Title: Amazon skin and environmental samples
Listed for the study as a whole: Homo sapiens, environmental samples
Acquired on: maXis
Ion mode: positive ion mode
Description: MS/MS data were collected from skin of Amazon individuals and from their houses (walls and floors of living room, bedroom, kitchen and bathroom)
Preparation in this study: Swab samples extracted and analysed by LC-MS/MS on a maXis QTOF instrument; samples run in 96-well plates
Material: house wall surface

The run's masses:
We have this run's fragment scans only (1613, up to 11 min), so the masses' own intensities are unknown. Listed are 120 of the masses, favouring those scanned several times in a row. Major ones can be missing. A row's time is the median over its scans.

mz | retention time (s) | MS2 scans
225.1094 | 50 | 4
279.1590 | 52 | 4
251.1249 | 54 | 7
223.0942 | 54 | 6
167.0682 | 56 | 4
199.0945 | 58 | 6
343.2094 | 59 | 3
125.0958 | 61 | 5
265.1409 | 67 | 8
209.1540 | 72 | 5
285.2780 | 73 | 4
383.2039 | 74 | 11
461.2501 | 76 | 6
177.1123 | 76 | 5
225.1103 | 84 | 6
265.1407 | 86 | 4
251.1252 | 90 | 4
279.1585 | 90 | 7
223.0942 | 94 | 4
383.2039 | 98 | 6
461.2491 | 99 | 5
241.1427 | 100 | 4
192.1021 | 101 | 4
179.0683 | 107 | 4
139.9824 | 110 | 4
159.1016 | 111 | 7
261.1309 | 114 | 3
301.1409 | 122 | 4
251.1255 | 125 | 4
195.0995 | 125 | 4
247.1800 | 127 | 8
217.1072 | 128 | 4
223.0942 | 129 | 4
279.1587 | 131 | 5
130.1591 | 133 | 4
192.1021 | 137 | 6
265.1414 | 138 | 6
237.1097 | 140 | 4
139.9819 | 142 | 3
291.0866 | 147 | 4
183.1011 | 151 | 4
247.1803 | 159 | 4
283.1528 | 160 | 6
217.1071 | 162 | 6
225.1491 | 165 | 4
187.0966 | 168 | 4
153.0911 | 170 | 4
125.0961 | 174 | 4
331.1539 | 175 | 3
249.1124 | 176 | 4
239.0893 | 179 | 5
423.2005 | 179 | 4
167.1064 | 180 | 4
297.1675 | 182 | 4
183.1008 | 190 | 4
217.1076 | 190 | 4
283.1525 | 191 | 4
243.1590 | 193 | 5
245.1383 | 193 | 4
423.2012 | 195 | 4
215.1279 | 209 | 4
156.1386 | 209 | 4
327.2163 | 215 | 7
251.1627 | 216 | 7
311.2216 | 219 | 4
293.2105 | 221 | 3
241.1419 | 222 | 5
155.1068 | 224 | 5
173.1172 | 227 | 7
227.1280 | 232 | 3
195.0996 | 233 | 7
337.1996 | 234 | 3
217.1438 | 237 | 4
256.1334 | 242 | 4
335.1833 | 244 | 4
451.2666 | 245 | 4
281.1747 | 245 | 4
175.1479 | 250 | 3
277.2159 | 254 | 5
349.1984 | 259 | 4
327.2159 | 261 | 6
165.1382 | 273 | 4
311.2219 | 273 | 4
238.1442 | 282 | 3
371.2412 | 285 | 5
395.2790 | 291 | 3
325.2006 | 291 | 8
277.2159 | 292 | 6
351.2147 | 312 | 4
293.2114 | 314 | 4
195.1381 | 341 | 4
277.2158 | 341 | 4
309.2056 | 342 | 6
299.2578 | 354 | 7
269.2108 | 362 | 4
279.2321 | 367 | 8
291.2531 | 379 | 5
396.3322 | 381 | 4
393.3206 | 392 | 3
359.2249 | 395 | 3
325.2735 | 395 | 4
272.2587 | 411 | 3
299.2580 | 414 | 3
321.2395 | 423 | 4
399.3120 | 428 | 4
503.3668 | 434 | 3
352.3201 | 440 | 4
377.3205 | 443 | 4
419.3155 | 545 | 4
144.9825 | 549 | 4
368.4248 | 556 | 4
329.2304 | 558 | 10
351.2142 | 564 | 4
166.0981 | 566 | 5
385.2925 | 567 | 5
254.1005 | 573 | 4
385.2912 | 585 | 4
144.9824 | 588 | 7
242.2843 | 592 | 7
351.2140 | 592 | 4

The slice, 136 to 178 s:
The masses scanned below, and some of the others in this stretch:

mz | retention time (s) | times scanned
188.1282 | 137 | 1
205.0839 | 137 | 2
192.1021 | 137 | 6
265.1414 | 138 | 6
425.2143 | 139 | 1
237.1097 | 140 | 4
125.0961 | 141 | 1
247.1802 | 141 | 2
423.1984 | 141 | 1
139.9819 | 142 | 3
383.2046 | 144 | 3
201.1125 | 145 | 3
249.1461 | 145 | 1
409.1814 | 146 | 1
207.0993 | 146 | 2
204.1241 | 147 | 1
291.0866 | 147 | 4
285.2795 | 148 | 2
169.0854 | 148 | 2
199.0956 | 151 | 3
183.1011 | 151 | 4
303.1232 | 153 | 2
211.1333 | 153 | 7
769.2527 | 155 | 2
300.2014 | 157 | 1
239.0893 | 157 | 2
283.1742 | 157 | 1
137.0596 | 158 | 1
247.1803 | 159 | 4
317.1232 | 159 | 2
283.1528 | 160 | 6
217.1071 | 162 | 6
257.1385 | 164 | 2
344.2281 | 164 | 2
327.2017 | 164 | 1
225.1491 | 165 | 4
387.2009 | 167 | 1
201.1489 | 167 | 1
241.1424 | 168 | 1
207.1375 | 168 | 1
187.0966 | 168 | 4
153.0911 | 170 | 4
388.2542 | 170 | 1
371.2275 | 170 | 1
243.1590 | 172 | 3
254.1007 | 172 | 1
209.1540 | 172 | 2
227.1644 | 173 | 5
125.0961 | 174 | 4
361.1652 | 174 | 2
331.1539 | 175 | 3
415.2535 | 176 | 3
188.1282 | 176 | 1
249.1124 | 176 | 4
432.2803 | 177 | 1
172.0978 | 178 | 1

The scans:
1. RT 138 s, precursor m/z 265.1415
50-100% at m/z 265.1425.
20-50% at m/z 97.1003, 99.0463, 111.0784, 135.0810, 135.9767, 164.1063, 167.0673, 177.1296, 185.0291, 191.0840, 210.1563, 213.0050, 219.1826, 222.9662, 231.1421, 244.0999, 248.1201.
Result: Ion formula probably C13H22NaO4+. Another ion of the same compound would help confirm this. Some main peaks are unassigned, so the spectrum may be mixed.

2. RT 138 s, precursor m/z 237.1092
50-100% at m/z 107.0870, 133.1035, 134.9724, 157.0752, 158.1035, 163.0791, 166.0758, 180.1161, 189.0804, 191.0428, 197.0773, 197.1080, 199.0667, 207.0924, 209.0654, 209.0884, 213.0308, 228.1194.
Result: Ion formula probably C11H18NaO4+. Another ion of the same compound would help confirm this. Some main peaks are unassigned, so the spectrum may be mixed.

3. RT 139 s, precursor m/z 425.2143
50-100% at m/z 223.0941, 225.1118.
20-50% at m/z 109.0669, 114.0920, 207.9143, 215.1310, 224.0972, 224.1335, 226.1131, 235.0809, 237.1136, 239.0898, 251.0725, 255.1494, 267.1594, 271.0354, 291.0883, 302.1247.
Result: Ion formula probably C20H34NaO8+. This scan alone may not settle the call. Some main peaks are unassigned, so the spectrum may be mixed.

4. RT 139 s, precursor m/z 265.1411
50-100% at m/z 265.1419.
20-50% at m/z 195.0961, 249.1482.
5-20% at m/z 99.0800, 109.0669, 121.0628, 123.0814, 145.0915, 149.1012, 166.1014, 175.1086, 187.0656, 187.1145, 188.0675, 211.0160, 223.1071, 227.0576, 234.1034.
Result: Ion formula probably C13H22NaO4+. Another ion of the same compound would help confirm this.

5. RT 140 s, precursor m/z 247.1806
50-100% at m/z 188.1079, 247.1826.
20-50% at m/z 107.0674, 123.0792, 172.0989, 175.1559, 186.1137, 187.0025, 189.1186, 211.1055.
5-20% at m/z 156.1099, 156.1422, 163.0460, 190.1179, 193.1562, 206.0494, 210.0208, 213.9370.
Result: Precursor loses C3H9N to 188.1079.

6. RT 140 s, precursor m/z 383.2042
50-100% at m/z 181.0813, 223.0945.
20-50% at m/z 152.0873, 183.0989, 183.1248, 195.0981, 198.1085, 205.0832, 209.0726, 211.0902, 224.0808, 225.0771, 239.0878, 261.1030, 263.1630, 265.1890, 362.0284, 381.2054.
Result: No annotation.

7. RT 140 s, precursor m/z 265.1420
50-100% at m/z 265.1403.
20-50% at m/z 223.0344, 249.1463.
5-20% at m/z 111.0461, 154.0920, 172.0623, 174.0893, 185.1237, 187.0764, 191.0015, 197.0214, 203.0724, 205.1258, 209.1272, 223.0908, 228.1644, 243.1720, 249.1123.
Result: No annotation.

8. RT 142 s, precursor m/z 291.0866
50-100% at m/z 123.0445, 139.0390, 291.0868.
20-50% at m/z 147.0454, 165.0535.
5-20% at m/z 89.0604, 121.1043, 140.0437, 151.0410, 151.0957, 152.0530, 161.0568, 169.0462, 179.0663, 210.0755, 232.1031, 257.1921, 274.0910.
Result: Assigned ions: 139.0390 C7H7O3+, 123.0445 C7H7O2+. Composition C15H15O6+; not identified further. Confidence 1.00. Class: Flavonoids.
Chance of each structure for C15H14O6 [M+H]+:
- epicatechin, Oc1cc(O)c2c(c1)OC(c1ccc(O)c(O)c1)C(O)C2, p=0.32
- 3`,4,4`,5,7-Pentahydroxyflavan, Oc1cc(O)c2c(c1)OC(c1ccc(O)c(O)c1)CC2O, p=0.04
- 2-(2,3-dihydroxyphenyl)-3,4-dihydro-2H-chromene-3,5,7-triol, Oc1cc(O)c2c(c1)OC(c1cccc(O)c1O)C(O)C2, p=0.03
- none of these, p=0.61

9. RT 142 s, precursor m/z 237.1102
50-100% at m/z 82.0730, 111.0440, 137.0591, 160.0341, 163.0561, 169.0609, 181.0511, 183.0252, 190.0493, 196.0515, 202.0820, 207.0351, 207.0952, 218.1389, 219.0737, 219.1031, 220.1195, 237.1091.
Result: Ion formula probably C11H18NaO4+. Another ion of the same compound would help confirm this. Some main peaks are unassigned, so the spectrum may be mixed.

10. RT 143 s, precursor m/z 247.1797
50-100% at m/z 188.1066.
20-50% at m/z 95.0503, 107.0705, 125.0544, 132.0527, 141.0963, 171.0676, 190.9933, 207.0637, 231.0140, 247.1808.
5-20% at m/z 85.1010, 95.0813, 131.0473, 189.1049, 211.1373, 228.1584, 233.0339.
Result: Precursor loses C3H9N to 188.1066. Low-mass fragments fit 85.1010 C6H13+.

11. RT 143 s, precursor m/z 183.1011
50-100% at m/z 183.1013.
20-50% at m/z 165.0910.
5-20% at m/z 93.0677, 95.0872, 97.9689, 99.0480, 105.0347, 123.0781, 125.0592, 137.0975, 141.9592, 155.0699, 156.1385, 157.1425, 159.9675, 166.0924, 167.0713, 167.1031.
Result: Precursor loses H2O to 165.0910, C2H4 to 155.0699. Fragment formulas: 167.0713 C9H11O3+, 165.0910 C10H13O2+, 155.0699 C8H11O3+, 125.0592 C7H9O2+. Composition C10H15O3+; not identified further.

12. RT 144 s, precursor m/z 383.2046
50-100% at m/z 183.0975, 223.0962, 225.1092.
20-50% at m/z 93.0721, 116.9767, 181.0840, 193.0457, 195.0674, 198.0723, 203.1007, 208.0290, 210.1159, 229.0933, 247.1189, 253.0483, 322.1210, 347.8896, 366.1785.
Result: Precursor loses NH3 to 366.1785.

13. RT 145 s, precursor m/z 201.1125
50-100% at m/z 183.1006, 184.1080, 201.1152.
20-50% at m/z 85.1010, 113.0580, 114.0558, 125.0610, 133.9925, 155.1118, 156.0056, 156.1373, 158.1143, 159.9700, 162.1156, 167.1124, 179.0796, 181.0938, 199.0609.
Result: Precursor loses H2O to 183.1006. Low-mass fragments fit 85.1010 C6H13+.

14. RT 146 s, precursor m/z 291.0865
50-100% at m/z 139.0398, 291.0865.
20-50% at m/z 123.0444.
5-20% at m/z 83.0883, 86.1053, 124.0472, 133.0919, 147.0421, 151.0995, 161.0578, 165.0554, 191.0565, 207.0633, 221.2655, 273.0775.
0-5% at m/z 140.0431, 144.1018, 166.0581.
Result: Composition C15H15O6+; not identified further. This scan alone may not settle the call. Confidence 0.96.
Chance of each structure for C15H14O6 [M+H]+:
- epicatechin, Oc1cc(O)c2c(c1)OC(c1ccc(O)c(O)c1)C(O)C2, p=0.21
- 2-(2,3-dihydroxyphenyl)-3,4-dihydro-2H-chromene-3,5,7-triol, Oc1cc(O)c2c(c1)OC(c1cccc(O)c1O)C(O)C2, p=0.09
- 3`,4,4`,5,7-Pentahydroxyflavan, Oc1cc(O)c2c(c1)OC(c1ccc(O)c(O)c1)CC2O, p=0.04
- none of these, p=0.66

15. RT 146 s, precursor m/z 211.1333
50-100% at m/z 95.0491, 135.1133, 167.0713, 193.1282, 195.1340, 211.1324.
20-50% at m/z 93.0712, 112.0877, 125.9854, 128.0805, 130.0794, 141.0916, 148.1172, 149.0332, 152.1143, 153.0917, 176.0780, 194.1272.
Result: Fragment formulas: 167.0713 C9H11O3+, 153.0917 C9H13O2+, 141.0916 C8H13O2+, 95.0491 C6H7O+. Ion formula probably C12H19O3+. Some main peaks are unassigned, so the spectrum may be mixed.

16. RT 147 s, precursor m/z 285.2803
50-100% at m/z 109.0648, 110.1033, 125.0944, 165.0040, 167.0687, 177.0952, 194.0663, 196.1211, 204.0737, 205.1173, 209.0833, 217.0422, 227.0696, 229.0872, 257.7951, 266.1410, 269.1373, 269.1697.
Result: Ion formula probably C18H37O2+. This scan alone may not settle the call. Some main peaks are unassigned, so the spectrum may be mixed.

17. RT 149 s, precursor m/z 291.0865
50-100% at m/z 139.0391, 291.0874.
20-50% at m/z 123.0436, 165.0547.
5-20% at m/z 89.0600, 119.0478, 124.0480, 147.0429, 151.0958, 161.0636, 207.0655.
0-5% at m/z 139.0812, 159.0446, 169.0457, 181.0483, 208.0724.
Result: Peaks explained: 139.0391 C7H7O3+, 123.0436 C7H7O2+. [M+H]+ of C15H14O6. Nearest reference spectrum epicatechin, Oc1cc(O)c2c(c1)OC(c1ccc(O)c(O)c1)C(O)C2; the fit is partial, so an isomer is as likely. The spectrum does not separate it from 3`,4,4`,5,7-Pentahydroxyflavan (Oc1cc(O)c2c(c1)OC(c1ccc(O)c(O)c1)CC2O). (Phenylpropanoids and polyketides / Flavonoids)

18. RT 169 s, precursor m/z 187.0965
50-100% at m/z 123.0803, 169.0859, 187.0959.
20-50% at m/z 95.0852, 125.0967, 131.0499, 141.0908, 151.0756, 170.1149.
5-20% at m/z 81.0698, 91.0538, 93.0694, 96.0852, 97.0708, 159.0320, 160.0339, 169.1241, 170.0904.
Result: Ion C9H15O4+, likely [M+H]+ of C9H14O4; structure open. Confidence 0.80.

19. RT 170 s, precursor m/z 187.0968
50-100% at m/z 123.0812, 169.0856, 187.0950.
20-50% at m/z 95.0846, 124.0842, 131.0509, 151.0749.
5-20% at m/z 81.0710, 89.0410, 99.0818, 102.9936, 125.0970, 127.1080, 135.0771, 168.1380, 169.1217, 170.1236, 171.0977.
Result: Assigned ions: 169.0856 C9H13O3+, 151.0749 C9H11O2+, 123.0812 C8H11O+, 95.0846 C7H11+. Composition C9H15O4+; not identified further. Confidence 0.99.

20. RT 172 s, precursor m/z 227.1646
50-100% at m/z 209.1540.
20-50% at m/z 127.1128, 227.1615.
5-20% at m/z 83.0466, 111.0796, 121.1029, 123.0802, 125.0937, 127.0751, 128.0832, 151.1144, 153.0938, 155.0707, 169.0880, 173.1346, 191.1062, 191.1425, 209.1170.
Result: Assigned product ions: 209.1540 C13H21O2+, 191.1425 C13H19O+, 155.0707 C8H11O3+, 127.1128 C8H15O+. Composition C13H23O3+; not identified further. Confidence 0.98.

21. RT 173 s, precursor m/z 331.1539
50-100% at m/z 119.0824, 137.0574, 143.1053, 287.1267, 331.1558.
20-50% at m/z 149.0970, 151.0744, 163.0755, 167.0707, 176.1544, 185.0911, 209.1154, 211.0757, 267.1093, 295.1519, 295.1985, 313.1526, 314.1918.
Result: Assigned ions: 287.1267 C17H19O4+, 211.0757 C14H11O2+. Composition C19H23O5+; not identified further. Some main peaks are unassigned, so the spectrum may be mixed.

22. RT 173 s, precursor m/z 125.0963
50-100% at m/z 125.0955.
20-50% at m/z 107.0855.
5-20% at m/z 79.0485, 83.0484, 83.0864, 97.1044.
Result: Fragments: 107.0855 C8H11+, 83.0864 C6H11+, 83.0484 C5H7O+. Composition C8H13O+; not identified further. Confidence 1.00.

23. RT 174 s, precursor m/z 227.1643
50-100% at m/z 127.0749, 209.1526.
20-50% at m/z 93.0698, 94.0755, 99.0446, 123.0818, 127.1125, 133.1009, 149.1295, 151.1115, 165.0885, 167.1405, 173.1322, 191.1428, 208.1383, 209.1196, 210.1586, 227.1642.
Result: Precursor loses H2O to 209.1526, 2 H2O to 191.1428, 3 H2O to 173.1322. Fragments: 209.1526 C13H21O2+, 133.1009 C10H13+, 127.0749 C7H11O2+. Composition C13H23O3+; not identified further.

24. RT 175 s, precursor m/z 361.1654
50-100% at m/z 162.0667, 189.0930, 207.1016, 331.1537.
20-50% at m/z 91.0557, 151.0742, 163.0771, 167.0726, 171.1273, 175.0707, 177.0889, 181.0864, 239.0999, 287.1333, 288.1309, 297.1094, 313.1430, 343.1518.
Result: Precursor loses CH2O to 331.1537. Composition C20H25O6+; not identified further. This scan alone may not settle the call. Some main peaks are unassigned, so the spectrum may be mixed.

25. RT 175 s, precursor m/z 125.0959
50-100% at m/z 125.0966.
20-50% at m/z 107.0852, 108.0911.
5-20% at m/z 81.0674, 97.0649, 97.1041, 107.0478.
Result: Precursor loses H2O to 107.0852, C2H4 to 97.0649. Ion C8H13O+, likely [M+H]+ of C8H12O; structure open. This scan alone may not settle the call. Confidence 0.74.
Chance of each structure for C8H12O [M+H]+:
- 2,3-Dimethyl-2-cyclohexen-1-one, CC1=C(C)C(=O)CCC1, p=0.14
- 3,4,4-Trimethyl-2-cyclopenten-1-one, CC1=CC(=O)CC1(C)C, p=0.04
- 2-ethyl-3-methylcyclopent-2-en-1-one, CCC1=C(C)CCC1=O, p=0.03
- none of these, p=0.79

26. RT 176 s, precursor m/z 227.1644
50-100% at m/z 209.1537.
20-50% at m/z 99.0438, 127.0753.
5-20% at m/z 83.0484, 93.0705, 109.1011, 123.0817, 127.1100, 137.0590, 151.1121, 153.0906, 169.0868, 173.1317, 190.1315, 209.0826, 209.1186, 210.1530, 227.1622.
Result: Fragments: 209.1537 C13H21O2+, 127.0753 C7H11O2+. Composition C13H23O3+; not identified further. Confidence 0.99.

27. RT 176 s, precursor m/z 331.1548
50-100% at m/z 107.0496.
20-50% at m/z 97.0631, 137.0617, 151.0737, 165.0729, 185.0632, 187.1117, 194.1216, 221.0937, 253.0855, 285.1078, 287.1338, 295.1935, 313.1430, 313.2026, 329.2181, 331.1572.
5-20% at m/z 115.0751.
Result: Precursor loses H2O to 313.1430. Peaks explained: 313.1430 C19H21O4+, 253.0855 C16H13O3+, 187.1117 C13H15O+, 107.0496 C7H7O+. Ion C19H23O5+, likely [M+H]+ of C19H22O5; structure open. Some main peaks are unassigned, so the spectrum may be mixed.

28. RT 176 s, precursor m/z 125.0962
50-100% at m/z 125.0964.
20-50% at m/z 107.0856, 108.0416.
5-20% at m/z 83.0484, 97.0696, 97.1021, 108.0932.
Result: Precursor loses H2O to 107.0856, CO to 97.1021, C3H6 to 83.0484. Fragment formulas: 107.0856 C8H11+, 97.1021 C7H13+, 83.0484 C5H7O+. Ion C8H13O+, likely [M+H]+ of C8H12O; structure open. Confidence 0.85.
Chance of each structure for C8H12O [M+H]+:
- 2,3-Dimethyl-2-cyclohexen-1-one, CC1=C(C)C(=O)CCC1, p=0.11
- 3,4,4-Trimethyl-2-cyclopenten-1-one, CC1=CC(=O)CC1(C)C, p=0.05
- none of these, p=0.84

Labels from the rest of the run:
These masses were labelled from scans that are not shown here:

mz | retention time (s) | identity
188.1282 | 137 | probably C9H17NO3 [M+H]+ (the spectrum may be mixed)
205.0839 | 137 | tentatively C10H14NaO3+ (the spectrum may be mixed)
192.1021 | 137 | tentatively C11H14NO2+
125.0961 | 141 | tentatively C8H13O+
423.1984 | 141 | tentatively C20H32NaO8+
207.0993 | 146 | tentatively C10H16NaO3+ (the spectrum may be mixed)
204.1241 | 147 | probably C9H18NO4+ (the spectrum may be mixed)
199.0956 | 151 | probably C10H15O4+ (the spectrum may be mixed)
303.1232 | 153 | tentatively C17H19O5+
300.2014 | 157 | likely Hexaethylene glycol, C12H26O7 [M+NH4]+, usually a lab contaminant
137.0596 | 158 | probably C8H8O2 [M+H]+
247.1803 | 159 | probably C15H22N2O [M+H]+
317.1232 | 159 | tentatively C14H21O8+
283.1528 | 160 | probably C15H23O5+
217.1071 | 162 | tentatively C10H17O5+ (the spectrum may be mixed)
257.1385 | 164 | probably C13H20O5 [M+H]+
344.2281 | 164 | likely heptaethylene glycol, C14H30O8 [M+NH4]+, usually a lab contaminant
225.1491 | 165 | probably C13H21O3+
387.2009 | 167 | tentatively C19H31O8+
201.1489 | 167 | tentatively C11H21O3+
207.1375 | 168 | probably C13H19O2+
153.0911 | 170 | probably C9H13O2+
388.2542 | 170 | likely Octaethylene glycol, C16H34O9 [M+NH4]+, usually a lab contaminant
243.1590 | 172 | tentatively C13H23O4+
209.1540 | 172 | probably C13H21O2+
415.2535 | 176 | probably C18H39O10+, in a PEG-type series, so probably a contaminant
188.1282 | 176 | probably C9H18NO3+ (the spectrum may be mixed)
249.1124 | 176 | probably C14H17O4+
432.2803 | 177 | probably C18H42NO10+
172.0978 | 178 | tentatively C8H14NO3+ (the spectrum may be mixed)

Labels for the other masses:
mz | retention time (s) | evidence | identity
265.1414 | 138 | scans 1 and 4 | tentatively C13H22NaO4+ (the spectrum may be mixed)
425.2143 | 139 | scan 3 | tentatively C20H34NaO8+ (the spectrum may be mixed)
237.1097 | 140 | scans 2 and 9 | tentatively C11H18NaO4+ (the spectrum may be mixed)
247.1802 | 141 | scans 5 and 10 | unlabelled
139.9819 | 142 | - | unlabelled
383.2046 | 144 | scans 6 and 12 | unlabelled
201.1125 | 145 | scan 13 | unlabelled
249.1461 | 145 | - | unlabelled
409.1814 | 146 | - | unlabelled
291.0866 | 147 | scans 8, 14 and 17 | tentatively epicatechin or an isomer, C15H14O6 [M+H]+
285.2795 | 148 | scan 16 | tentatively C18H37O2+ (the spectrum may be mixed)
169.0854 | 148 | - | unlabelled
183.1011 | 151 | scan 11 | probably C10H15O3+
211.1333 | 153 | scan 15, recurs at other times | tentatively C12H19O3+ (the spectrum may be mixed) (perhaps background, or a peak's tail)
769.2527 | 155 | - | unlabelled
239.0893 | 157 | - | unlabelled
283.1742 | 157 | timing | probably [M+H]+ of the molecule that gives 300.2014 (likely Hexaethylene glycol), usually a lab contaminant
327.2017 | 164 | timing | probably [M+H]+ of the molecule that gives 344.2281 (likely heptaethylene glycol), usually a lab contaminant
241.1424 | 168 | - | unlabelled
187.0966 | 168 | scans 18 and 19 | probably C9H14O4 [M+H]+
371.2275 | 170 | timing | probably [M+H]+ of the molecule that gives 388.2542 (likely Octaethylene glycol), usually a lab contaminant
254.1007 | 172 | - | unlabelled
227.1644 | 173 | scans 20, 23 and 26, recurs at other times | C13H23O3+ (perhaps background, or a peak's tail)
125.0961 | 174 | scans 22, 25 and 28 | probably C8H12O [M+H]+
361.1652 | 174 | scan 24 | probably C20H25O6+ (the spectrum may be mixed)
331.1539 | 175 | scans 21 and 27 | probably C19H22O5 [M+H]+ (the spectrum may be mixed)

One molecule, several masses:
- At 157 s, 2 masses probably come from one molecule, likely Hexaethylene glycol (C12H26O7), usually a lab contaminant: 300.2014 [M+NH4]+ and 283.1742 [M+H]+.
- At 164 s, 2 masses probably come from one molecule, likely heptaethylene glycol (C14H30O8), usually a lab contaminant: 344.2281 [M+NH4]+ and 327.2017 [M+H]+.
- At 170 s, 2 masses probably come from one molecule, likely Octaethylene glycol (C16H34O9), usually a lab contaminant: 388.2542 [M+NH4]+ and 371.2275 [M+H]+.